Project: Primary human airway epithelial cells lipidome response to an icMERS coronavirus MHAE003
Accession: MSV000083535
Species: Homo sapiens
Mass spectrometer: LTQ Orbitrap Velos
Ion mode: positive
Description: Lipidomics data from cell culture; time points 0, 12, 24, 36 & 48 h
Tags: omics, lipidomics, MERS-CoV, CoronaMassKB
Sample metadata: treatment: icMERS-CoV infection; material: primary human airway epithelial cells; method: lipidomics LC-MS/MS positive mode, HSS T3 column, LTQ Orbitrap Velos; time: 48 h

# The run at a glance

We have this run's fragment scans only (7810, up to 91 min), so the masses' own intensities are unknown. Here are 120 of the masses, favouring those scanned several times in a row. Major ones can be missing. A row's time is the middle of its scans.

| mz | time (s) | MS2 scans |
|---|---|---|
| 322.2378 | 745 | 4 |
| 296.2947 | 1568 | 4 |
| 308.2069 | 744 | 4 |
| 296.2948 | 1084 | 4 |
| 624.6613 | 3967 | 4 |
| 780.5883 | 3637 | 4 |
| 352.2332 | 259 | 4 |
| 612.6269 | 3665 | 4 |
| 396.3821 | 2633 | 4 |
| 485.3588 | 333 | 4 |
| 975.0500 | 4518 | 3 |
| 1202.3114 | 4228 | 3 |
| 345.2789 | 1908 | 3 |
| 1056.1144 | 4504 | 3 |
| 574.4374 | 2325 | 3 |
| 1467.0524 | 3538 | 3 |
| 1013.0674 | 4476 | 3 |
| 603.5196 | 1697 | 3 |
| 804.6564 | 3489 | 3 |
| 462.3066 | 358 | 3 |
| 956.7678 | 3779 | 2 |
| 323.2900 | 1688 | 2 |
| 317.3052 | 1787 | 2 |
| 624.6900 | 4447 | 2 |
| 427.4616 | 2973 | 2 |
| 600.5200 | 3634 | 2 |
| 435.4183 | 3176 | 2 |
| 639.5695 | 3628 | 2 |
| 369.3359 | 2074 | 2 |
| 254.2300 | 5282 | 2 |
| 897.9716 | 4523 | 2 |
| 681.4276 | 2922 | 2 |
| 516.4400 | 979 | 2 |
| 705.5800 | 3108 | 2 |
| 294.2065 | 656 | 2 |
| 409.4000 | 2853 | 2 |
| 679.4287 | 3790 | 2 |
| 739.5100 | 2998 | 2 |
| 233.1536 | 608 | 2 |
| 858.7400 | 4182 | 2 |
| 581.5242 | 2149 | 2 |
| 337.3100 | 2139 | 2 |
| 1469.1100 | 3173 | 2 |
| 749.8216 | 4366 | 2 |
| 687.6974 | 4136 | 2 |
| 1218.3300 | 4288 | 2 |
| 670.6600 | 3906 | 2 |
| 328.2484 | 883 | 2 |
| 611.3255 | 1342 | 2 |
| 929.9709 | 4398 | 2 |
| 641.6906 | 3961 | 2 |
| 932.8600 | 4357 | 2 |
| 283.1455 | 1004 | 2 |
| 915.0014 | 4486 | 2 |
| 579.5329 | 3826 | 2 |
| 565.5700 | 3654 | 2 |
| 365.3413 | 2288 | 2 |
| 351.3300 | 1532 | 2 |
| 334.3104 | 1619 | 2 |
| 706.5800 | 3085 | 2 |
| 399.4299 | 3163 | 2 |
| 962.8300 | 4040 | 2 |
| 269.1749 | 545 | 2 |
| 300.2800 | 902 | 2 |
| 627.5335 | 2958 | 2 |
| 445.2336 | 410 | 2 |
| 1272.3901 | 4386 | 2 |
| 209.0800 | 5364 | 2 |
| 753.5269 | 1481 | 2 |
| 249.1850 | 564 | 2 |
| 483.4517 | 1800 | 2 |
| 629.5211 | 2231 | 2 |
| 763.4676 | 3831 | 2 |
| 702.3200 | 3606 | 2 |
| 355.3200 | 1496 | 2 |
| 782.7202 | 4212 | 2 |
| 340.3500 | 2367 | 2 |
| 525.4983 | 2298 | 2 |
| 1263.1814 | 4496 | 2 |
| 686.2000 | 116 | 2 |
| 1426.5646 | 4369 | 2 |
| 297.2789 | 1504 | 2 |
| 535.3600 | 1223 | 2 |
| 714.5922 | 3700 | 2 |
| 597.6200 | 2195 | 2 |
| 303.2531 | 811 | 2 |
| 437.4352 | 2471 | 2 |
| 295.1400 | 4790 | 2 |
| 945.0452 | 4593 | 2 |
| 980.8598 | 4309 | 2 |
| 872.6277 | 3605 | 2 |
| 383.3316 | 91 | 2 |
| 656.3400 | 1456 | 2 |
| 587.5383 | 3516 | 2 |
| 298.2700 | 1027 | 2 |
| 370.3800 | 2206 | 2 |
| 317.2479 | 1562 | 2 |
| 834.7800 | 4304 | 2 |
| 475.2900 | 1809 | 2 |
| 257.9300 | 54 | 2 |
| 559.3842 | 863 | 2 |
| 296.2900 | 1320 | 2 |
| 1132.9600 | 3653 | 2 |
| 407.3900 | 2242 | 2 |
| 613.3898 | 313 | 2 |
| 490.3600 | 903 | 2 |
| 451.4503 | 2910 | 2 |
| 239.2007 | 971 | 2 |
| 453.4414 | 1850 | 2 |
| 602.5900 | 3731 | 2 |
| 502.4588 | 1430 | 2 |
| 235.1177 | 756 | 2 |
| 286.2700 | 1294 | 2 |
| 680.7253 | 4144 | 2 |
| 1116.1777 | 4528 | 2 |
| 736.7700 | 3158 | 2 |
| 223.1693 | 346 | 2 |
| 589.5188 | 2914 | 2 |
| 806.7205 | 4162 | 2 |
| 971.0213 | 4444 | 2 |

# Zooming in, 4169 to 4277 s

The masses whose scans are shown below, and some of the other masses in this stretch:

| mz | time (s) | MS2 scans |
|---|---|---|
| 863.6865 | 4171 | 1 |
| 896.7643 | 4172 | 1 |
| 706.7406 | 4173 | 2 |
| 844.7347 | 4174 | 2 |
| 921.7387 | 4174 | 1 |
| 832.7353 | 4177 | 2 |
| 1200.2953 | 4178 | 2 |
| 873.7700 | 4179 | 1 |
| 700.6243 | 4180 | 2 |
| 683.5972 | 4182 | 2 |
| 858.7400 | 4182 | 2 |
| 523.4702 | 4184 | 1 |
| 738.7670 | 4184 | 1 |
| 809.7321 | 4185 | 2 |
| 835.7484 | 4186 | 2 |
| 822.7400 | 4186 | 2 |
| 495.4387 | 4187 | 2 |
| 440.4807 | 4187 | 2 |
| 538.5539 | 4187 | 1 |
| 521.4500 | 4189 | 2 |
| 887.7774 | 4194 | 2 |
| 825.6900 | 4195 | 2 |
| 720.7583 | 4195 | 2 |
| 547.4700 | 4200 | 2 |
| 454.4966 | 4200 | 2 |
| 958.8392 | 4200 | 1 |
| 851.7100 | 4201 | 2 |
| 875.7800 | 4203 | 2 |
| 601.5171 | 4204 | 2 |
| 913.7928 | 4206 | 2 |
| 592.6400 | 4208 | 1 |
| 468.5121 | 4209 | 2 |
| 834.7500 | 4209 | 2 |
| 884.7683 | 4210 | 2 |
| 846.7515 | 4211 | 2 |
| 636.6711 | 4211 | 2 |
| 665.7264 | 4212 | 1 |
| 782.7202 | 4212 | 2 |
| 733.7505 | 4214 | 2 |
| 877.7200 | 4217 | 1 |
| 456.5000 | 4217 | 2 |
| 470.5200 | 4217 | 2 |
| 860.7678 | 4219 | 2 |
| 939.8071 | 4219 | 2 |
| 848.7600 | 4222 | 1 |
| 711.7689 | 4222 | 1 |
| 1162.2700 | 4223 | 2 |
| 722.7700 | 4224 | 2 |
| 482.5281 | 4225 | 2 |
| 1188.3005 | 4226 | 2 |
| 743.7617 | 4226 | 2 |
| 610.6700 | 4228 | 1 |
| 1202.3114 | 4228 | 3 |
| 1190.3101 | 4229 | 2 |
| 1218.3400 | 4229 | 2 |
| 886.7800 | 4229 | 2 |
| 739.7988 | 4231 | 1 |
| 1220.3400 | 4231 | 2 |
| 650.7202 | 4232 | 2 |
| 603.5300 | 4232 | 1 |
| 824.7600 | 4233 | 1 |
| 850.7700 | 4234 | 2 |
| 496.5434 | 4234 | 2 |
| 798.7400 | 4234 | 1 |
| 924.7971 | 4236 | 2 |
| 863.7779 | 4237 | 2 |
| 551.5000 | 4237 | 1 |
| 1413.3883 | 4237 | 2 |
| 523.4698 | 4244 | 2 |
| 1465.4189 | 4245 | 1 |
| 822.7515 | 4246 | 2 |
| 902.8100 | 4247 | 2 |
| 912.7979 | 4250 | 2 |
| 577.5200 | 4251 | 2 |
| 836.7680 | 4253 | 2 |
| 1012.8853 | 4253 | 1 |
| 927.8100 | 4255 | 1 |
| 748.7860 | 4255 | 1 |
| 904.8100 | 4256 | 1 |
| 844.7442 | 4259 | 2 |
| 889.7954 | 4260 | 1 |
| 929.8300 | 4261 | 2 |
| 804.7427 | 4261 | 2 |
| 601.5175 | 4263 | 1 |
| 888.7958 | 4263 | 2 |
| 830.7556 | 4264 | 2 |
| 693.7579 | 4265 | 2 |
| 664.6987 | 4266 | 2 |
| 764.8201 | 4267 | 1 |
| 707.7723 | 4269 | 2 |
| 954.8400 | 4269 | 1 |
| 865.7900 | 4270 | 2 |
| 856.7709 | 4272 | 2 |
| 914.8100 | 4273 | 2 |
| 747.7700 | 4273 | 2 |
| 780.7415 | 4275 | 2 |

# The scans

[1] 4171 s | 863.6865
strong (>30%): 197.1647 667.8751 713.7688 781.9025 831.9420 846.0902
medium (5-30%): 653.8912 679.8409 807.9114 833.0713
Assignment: Best ion formula, uncertain: C54H91N2O6+.

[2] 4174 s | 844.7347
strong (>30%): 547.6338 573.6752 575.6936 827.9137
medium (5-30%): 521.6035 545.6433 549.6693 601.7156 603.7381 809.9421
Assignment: Ion formula C53H98NO6+; adduct and structure open. A better scan would help confirm this.

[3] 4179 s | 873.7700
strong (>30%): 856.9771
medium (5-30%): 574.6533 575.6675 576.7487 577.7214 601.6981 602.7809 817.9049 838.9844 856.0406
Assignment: Best ion formula, uncertain: C54H101N2O6+. This ion alone may not settle the call.

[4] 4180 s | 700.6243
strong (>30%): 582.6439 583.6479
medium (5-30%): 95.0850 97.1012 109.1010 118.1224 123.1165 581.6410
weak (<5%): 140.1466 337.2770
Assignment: Fragments with one fitting formula: 123.1165 C9H15+, 118.1224 C6H16NO+, 109.1010 C8H13+, 97.1012 C7H13+, 95.0850 C7H11+.

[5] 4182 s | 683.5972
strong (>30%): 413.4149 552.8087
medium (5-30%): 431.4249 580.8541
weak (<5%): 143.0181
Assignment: Tentatively octadecyl 3-(3-octadecoxy-3-oxopropyl)sulfanylpropanoate, CCCCCCCCCCCCCCCCCCOC(=O)CCSCCC(=O)OCCCCCCCCCCCCCCCCCC or a related isomer (C42H82O4S, [M+H]+). A better scan would help confirm this.
Peak assignments: 431.4249 C30H55O+; 413.4149 C27H57S+

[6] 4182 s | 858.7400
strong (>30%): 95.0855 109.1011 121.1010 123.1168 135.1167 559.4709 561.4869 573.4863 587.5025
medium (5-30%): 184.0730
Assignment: Fragments with one fitting formula: 135.1167 C10H15+, 123.1168 C9H15+, 121.1010 C9H13+, 109.1011 C8H13+, 95.0855 C7H11+.

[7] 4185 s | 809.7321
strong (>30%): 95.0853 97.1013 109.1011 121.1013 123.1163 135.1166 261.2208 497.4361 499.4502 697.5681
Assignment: Best ion formula, uncertain: C49H97N2O6+. This ion alone may not settle the call.
Peak assignments: 499.4502 C29H59N2O4+; 261.2208 C18H29O+; 135.1166 C10H15+; 123.1163 C9H15+; 121.1013 C9H13+; 109.1011 C8H13+; 97.1013 C7H13+; 95.0853 C7H11+

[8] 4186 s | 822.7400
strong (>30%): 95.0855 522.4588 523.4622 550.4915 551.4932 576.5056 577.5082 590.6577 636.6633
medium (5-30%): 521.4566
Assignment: Fragments with one fitting formula: 95.0855 C7H11+.

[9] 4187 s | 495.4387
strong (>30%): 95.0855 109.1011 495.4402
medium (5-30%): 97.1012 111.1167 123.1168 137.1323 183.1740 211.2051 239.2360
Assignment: Best ion formula, uncertain: C31H59O4+.
Peak assignments: 495.4402 precursor; 239.2360 C16H31O+; 211.2051 C14H27O+; 183.1740 C12H23O+; 137.1323 C10H17+; 123.1168 C9H15+; 111.1167 C8H15+; 109.1011 C8H13+; 97.1012 C7H13+; 95.0855 C7H11+

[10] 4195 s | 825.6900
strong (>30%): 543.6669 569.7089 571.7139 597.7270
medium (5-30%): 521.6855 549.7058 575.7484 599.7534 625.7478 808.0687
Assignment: Ion formula C51H94NaO6+; adduct and structure open. A better scan would help confirm this.

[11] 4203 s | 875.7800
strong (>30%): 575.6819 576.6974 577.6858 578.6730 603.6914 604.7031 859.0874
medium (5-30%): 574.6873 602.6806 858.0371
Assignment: Best ion formula, uncertain: C55H104NO6+. What was isolated is the M+1 isotope of that ion.

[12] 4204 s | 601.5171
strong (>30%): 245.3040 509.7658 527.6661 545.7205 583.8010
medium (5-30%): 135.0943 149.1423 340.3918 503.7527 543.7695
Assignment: Ion formula C39H69O4+; adduct and structure open. A better scan would help confirm this.

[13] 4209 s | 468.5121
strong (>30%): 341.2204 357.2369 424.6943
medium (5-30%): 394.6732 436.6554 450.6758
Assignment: Ion formula C31H66NO+; adduct and structure open. A better scan would help confirm this.

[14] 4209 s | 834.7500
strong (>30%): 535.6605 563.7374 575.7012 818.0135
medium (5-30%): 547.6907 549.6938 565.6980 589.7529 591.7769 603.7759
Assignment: Best ion formula, uncertain: C52H100NO6+. A better scan would help confirm this.

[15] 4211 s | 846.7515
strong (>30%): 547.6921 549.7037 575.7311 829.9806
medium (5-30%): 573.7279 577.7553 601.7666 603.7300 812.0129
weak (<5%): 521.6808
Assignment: Ion formula C53H100NO6+; adduct and structure open. A better scan would help confirm this.

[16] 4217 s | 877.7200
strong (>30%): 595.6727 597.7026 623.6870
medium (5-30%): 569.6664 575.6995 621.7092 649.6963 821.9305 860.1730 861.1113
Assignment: Ion formula C55H98NaO6+; adduct and structure open. A better scan would help confirm this.

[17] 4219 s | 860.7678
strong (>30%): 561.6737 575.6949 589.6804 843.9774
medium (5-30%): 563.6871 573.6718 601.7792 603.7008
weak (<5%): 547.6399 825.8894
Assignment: Best ion formula, uncertain: C54H102NO6+.

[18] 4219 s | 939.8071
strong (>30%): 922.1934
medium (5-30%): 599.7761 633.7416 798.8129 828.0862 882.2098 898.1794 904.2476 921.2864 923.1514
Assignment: Best ion formula, uncertain: C59H107N2O6+. This ion alone may not settle the call.

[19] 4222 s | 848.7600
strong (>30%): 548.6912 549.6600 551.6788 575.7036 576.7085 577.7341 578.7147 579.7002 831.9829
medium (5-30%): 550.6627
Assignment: Best ion formula, uncertain: C53H100NO6+. What was isolated is the M+2 isotope of that ion.

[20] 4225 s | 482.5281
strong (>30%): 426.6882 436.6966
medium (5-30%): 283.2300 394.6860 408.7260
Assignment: Ion formula C32H68NO+; adduct and structure open. A better scan would help confirm this.

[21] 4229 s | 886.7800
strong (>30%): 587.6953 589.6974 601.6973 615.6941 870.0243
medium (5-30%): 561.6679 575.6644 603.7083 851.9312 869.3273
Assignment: Ion formula C56H104NO6+; adduct and structure open. A better scan would help confirm this.

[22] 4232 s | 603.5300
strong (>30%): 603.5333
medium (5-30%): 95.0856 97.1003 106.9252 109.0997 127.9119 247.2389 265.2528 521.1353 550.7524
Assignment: Best ion formula, uncertain: C37H72NaO4+.

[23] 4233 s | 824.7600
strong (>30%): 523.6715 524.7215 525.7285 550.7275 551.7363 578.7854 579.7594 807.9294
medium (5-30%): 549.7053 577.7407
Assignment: Best ion formula, uncertain: C51H100NO6+. What was isolated is the M+2 isotope of that ion.

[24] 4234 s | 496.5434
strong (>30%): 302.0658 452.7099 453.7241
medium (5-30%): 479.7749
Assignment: Ion formula C33H70NO+; adduct and structure open. A better scan would help confirm this.

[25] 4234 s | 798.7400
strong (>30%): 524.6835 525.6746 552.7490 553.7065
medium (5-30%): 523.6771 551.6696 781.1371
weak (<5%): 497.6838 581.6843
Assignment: Best ion formula, uncertain: C49H98NO6+. What was isolated is the M+2 isotope of that ion.

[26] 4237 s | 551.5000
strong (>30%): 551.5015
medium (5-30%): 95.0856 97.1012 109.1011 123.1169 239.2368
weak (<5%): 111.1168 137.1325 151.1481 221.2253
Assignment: Ion formula C35H67O4+; adduct and structure open. Class: Glycerolipids.
Peak assignments: 551.5015 precursor; 239.2368 C16H31O+; 221.2253 C16H29+; 151.1481 C11H19+; 137.1325 C10H17+; 123.1169 C9H15+; 111.1168 C8H15+; 109.1011 C8H13+; 97.1012 C7H13+; 95.0856 C7H11+

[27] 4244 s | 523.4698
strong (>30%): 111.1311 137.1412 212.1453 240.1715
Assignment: Ion formula C33H63O4+; adduct and structure open. A better scan would help confirm this.

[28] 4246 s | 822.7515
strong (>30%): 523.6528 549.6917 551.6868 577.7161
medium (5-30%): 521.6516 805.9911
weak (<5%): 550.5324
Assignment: Ion formula C51H100NO6+; adduct and structure open. A better scan would help confirm this.

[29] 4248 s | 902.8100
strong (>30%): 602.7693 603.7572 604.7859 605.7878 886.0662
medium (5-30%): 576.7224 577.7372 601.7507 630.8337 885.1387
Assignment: Best ion formula, uncertain: C57H108NO6+. A better scan would help confirm this.

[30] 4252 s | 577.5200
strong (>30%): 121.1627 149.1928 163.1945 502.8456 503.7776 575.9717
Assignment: Ion formula C37H69O4+; adduct and structure open. A better scan would help confirm this.

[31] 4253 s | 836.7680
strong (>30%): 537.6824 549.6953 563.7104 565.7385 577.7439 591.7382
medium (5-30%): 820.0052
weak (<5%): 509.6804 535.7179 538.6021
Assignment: Ion formula C52H102NO6+; adduct and structure open. A better scan would help confirm this.

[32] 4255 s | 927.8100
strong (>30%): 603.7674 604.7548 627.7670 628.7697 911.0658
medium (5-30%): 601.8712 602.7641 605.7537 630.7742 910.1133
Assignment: Best ion formula, uncertain: C59H108NO6+. What was isolated is the M+1 isotope of that ion.

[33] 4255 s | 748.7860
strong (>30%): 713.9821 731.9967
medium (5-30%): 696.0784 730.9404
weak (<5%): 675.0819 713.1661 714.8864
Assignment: Best ion formula, uncertain: C50H102NO2+. A better scan would help confirm this. Much of the strong signal is not assigned to this ion.

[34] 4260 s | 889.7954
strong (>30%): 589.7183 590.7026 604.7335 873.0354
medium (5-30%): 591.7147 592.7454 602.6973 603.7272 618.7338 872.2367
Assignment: Best ion formula, uncertain: C56H106NO6+. What was isolated is the M+1 isotope of that ion.

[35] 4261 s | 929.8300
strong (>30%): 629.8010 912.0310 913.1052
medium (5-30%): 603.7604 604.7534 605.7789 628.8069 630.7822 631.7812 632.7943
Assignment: Best ion formula, uncertain: C59H110NO6+. What was isolated is the M+1 isotope of that ion.

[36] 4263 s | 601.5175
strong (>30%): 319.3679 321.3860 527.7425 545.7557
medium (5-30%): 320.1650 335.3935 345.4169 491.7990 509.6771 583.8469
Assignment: Best ion formula, uncertain: C39H69O4+.

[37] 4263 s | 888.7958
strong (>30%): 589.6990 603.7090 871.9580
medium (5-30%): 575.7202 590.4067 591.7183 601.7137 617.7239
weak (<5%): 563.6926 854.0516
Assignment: Best ion formula, uncertain: C56H106NO6+. A better scan would help confirm this.

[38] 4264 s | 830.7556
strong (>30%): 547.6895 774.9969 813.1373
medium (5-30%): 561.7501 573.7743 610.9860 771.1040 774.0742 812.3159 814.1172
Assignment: Best ion formula, uncertain: C53H100NO5+. A better scan would help confirm this. Much of the strong signal is not assigned to this ion.

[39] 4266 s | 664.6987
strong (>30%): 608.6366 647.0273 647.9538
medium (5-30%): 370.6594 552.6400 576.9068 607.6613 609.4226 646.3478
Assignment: Likely inorganic or metal-containing ion. A better scan would help confirm this.

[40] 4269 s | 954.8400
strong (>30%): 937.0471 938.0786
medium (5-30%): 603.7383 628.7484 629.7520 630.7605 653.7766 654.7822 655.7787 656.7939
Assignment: Best ion formula, uncertain: C61H112NO6+. A better scan would help confirm this. Much of the strong signal is not assigned to this ion.

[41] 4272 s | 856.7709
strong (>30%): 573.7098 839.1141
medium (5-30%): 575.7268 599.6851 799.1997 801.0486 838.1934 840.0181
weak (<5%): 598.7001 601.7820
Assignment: Best ion formula, uncertain: C55H102NO5+. A better scan would help confirm this.

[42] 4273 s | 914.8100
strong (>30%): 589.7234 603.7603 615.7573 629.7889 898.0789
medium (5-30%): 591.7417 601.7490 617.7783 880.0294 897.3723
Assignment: Best ion formula, uncertain: C58H108NO6+. A better scan would help confirm this.

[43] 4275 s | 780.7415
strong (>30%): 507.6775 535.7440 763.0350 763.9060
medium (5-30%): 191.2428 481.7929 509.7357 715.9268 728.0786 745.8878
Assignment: Best ion formula, uncertain: C49H98NO5+.

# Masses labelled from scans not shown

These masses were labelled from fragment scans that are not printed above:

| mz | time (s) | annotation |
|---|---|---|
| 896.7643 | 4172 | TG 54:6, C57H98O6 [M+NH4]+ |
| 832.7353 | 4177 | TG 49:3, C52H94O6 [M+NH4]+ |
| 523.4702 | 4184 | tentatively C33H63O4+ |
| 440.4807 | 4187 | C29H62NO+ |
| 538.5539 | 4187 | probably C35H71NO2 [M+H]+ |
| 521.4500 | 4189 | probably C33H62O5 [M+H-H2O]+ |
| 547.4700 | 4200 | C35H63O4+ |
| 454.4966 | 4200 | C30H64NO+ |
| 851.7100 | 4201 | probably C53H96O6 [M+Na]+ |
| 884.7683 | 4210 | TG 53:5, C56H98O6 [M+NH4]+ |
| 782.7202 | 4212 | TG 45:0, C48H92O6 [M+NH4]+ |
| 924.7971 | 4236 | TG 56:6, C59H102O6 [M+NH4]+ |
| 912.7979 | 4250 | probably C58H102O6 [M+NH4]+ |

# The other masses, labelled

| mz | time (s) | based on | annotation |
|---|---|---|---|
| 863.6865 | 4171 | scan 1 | tentatively C54H91N2O6+ |
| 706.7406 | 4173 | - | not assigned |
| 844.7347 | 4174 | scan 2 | probably C53H98NO6+ |
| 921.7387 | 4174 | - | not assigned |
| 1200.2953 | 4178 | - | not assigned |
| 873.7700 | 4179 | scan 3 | tentatively C54H101N2O6+ |
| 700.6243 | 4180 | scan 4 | not assigned |
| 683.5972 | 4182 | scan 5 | tentatively octadecyl 3-(3-octadecoxy-3-oxopropyl)sulfanylpropanoate or an isomer, C42H82O4S [M+H]+, usually a lab contaminant |
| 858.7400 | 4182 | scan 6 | not assigned |
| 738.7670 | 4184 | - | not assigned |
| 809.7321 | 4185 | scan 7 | tentatively C49H97N2O6+ |
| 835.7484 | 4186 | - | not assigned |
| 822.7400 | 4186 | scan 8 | not assigned |
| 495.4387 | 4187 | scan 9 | tentatively C31H59O4+ |
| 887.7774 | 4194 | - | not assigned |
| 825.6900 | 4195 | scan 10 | probably C51H94NaO6+ |
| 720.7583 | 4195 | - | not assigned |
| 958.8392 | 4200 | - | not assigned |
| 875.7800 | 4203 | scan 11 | perhaps an isotope peak of C55H104NO6+ |
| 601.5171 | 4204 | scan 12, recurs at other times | probably C39H69O4+ (perhaps background, or a peak's tail) |
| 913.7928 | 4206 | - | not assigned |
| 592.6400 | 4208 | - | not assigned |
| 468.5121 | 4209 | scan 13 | probably C31H66NO+ |
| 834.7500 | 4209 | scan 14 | tentatively C52H100NO6+ |
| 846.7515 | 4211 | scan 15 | probably C53H100NO6+ |
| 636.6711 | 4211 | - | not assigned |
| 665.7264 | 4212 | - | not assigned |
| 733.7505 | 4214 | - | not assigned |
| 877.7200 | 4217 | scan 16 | probably C55H98NaO6+ |
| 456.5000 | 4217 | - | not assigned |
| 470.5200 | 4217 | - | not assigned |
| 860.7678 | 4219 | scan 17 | tentatively C54H102NO6+ |
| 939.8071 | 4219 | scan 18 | tentatively C59H107N2O6+ |
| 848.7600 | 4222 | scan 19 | perhaps an isotope peak of C53H100NO6+ |
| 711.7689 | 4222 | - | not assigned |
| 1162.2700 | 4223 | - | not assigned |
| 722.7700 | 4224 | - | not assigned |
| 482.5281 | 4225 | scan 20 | probably C32H68NO+ |
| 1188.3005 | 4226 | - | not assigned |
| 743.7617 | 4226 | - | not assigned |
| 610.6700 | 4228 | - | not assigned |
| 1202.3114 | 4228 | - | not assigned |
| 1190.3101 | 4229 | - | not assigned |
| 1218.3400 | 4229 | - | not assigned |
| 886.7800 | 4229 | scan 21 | probably C56H104NO6+ |
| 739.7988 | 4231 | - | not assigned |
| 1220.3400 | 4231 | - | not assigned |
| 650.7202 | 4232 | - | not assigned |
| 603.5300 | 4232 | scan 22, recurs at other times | tentatively C37H72NaO4+ (perhaps background, or a peak's tail) |
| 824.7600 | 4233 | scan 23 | perhaps an isotope peak of C51H100NO6+ |
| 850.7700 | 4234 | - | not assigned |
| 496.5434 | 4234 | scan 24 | probably C33H70NO+ |
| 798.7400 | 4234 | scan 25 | perhaps an isotope peak of C49H98NO6+ |
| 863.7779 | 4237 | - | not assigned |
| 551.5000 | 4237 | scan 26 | C35H67O4+ |
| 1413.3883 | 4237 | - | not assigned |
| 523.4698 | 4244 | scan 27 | probably C33H63O4+ |
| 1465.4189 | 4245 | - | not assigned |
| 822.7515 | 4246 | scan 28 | probably C51H100NO6+ |
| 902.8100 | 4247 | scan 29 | tentatively C57H108NO6+ |
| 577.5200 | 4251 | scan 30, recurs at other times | probably C37H69O4+ (perhaps background, or a peak's tail) |
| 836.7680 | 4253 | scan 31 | probably C52H102NO6+ |
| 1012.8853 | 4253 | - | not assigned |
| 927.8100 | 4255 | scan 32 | perhaps an isotope peak of C59H108NO6+ |
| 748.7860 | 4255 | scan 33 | tentatively C50H102NO2+ (the spectrum may be mixed) |
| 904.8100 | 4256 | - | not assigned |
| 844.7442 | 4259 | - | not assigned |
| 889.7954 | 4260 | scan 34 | perhaps an isotope peak of C56H106NO6+ |
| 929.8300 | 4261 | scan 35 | perhaps an isotope peak of C59H110NO6+ |
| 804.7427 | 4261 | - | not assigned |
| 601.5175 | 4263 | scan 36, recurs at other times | tentatively C39H69O4+ (perhaps background, or a peak's tail) |
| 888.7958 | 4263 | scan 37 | tentatively C56H106NO6+ |
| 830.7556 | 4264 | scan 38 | tentatively C53H100NO5+ (the spectrum may be mixed) |
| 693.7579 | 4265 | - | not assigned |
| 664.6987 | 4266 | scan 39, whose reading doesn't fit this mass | not assigned |
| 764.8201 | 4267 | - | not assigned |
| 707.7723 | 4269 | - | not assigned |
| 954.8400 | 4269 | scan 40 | tentatively C61H112NO6+ (the spectrum may be mixed) |
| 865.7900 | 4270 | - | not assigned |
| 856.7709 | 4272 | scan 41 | tentatively C55H102NO5+ |
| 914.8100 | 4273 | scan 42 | tentatively C58H108NO6+ |
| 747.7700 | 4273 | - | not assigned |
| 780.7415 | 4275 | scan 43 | tentatively C49H98NO5+ |